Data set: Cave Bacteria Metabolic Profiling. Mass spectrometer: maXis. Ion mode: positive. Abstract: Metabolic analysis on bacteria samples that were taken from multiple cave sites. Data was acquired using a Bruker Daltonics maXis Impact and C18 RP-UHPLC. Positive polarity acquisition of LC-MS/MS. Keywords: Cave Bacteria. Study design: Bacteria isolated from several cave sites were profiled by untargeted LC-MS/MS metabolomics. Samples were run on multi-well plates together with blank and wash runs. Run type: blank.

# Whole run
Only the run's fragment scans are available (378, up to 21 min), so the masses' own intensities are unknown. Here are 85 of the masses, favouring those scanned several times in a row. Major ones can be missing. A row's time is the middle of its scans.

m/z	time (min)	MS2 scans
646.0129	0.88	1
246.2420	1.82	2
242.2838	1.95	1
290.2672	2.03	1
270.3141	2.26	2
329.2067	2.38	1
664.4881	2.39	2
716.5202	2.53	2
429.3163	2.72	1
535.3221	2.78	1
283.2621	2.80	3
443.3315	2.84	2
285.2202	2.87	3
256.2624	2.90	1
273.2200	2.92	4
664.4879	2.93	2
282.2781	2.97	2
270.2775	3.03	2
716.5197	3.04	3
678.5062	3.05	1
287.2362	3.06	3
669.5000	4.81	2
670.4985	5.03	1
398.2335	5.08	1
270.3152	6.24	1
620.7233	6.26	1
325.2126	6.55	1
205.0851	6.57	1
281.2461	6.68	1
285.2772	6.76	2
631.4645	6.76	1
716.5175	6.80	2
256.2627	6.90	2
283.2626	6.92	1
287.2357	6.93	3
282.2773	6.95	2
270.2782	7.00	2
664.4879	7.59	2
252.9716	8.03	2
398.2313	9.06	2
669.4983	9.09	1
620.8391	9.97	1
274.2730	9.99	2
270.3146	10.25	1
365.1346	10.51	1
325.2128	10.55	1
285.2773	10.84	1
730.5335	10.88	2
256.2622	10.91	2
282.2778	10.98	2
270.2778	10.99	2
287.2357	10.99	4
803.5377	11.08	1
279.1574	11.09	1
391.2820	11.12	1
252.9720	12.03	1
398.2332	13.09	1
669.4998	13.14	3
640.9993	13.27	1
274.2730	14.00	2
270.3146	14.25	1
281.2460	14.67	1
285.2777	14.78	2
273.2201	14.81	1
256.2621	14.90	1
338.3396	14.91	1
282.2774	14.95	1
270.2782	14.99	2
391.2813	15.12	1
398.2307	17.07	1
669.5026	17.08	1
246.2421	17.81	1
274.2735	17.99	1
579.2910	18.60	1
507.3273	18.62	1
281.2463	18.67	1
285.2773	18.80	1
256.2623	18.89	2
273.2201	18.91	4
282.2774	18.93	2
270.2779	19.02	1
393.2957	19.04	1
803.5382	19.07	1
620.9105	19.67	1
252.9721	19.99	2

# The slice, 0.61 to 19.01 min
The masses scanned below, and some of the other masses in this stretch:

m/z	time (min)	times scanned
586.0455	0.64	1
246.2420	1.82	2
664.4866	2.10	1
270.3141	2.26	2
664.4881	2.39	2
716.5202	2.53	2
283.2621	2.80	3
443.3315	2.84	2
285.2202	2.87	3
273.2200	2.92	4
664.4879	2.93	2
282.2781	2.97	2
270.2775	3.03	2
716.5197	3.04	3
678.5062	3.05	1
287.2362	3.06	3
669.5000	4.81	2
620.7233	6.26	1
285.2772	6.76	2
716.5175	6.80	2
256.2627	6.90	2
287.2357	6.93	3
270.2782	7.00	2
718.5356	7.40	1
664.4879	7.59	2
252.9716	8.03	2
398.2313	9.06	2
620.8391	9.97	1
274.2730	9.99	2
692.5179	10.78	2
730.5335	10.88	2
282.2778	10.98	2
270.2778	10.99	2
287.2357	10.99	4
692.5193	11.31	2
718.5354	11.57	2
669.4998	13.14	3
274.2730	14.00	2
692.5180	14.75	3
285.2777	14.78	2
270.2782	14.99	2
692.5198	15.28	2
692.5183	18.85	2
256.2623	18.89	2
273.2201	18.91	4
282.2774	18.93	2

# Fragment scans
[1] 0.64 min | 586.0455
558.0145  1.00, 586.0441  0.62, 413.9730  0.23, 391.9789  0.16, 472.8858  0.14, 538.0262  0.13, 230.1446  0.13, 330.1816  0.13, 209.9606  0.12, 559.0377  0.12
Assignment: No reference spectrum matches. No confident formula. Losses from the precursor: HCN to 559.0377, C2H4 to 558.0145.

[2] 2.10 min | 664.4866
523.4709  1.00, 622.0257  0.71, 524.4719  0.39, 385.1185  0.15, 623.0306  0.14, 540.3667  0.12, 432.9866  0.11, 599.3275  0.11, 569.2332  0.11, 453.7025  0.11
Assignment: Likely the lipid PE 30:0 (C35H70NO8P, [M+H]+). Some main peaks are unassigned, so the spectrum may be mixed.

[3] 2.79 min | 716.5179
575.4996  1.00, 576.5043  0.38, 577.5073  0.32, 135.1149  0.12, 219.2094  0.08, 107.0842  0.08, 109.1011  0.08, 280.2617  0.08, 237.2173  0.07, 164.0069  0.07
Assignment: phosphatidylethanolamine; PE 34:2; C39H74NO8P; [M+H]+.

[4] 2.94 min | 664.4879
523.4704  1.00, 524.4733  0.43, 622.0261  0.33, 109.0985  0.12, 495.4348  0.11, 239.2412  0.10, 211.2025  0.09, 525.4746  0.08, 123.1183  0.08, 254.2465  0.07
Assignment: Lipid: PE 30:0 (C35H70NO8P, [M+H]+).

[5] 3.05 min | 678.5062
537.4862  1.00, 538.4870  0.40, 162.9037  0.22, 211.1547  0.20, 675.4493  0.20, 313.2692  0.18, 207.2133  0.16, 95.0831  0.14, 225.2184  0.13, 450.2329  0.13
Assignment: PE 31:0, C36H72NO8P, [M+H]+; phosphatidylethanolamine by its class-specific fragments.

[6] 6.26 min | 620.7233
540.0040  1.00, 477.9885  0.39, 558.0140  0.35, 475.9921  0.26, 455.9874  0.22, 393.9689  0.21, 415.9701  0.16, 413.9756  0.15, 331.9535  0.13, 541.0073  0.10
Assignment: Reads as inorganic or metal-containing ion. (p = 0.80)

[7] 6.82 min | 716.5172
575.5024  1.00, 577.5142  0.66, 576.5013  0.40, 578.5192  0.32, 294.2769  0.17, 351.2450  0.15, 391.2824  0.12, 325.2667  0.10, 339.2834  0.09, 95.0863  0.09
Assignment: Likely the lipid PE 34:2 (C39H74NO8P, [M+H]+). (p = 0.79)

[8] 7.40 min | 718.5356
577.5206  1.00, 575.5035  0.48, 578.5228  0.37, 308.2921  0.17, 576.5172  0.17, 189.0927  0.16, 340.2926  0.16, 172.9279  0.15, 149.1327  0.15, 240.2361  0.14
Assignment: Lipid: PE 34:1 (C39H76NO8P, [M+H]+).

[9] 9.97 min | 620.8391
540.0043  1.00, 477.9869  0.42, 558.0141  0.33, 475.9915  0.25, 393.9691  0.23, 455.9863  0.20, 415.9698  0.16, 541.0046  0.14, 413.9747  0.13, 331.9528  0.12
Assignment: Reads as inorganic or metal-containing ion. (p = 0.80)

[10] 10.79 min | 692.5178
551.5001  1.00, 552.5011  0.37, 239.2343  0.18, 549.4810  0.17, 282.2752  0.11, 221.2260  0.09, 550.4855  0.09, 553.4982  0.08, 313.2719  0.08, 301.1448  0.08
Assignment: C37H75NO8P+; most likely C37H74NO8P as [M+H]+. No structure assigned. (p = 1.00)

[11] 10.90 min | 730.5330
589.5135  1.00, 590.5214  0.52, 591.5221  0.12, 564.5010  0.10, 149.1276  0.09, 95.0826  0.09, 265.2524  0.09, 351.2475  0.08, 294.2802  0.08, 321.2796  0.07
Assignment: The ion is C40H77NO8P+. (p = 0.99)

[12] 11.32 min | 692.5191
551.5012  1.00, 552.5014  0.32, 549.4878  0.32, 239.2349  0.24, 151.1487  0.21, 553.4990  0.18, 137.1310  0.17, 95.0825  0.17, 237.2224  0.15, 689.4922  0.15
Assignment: phosphatidylethanolamine; PE 32:0; C37H74NO8P; [M+H]+.

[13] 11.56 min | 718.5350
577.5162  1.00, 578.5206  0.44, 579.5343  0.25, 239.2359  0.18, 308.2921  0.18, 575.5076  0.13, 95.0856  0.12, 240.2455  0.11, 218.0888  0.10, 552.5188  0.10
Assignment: PE 34:1, C39H76NO8P, [M+H]+; phosphatidylethanolamine by its class-specific fragments.

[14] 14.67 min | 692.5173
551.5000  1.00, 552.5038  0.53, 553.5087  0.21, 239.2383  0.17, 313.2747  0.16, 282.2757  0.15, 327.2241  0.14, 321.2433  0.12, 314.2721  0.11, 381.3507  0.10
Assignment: Tentatively the lipid PE 32:0 (C37H74NO8P, [M+H]+). (p = 0.62)

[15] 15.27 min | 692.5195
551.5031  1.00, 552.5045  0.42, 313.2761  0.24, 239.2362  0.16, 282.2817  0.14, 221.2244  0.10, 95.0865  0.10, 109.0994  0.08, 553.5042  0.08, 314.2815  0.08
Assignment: Level 3: PE 32:0 | C37H74NO8P | [M+H]+.

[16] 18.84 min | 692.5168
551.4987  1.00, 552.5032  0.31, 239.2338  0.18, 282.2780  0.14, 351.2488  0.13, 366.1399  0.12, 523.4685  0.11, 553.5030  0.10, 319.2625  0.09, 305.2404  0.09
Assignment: Tentatively the lipid PE 32:0 (C37H74NO8P, [M+H]+). (p = 0.61)

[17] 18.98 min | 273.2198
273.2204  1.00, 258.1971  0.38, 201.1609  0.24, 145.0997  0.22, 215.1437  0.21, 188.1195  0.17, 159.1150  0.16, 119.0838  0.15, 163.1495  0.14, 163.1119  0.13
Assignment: The ion is C19H29O+. (p = 0.99)

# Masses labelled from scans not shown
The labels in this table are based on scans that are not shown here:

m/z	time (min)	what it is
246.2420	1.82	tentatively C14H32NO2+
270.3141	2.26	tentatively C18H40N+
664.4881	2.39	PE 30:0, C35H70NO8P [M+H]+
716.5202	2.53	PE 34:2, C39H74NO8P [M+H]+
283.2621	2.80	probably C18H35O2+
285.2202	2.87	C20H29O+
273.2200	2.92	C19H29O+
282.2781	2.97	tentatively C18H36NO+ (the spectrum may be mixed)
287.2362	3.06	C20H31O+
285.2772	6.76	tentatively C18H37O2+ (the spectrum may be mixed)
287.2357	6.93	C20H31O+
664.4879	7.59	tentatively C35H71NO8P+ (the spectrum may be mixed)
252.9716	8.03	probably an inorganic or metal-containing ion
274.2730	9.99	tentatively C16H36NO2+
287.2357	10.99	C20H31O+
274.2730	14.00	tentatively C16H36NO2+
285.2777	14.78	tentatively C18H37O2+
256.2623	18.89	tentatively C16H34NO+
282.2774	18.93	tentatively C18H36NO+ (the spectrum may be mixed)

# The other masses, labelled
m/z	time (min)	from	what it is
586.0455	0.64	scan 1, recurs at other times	unlabelled (perhaps background, or a peak's tail)
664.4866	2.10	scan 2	likely PE 30:0, C35H70NO8P [M+H]+ (the spectrum may be mixed)
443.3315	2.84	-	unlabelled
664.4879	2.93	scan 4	PE 30:0, C35H70NO8P [M+H]+
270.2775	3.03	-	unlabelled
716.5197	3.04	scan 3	PE 34:2, C39H74NO8P [M+H]+
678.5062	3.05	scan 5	PE 31:0, C36H72NO8P [M+H]+
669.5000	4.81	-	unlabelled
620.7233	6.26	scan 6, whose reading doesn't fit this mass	unlabelled
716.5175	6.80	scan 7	likely PE 34:2, C39H74NO8P [M+H]+
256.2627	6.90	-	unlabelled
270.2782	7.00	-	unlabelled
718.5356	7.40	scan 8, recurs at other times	PE 34:1, C39H76NO8P [M+H]+ (perhaps background, or a peak's tail)
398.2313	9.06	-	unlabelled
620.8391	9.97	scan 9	probably an inorganic or metal-containing ion
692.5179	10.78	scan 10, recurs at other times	probably C37H74NO8P [M+H]+ (perhaps background, or a peak's tail)
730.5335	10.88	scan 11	C40H77NO8P+
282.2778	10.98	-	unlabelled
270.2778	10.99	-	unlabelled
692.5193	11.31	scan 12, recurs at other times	PE 32:0, C37H74NO8P [M+H]+ (perhaps background, or a peak's tail)
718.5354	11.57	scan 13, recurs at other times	PE 34:1, C39H76NO8P [M+H]+ (perhaps background, or a peak's tail)
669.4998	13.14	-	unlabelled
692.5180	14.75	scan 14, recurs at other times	tentatively PE 32:0, C37H74NO8P [M+H]+ (perhaps background, or a peak's tail)
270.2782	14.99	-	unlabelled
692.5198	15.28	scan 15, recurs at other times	PE 32:0, C37H74NO8P [M+H]+ (perhaps background, or a peak's tail)
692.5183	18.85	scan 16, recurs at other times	tentatively PE 32:0, C37H74NO8P [M+H]+ (perhaps background, or a peak's tail)
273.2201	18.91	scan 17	C19H29O+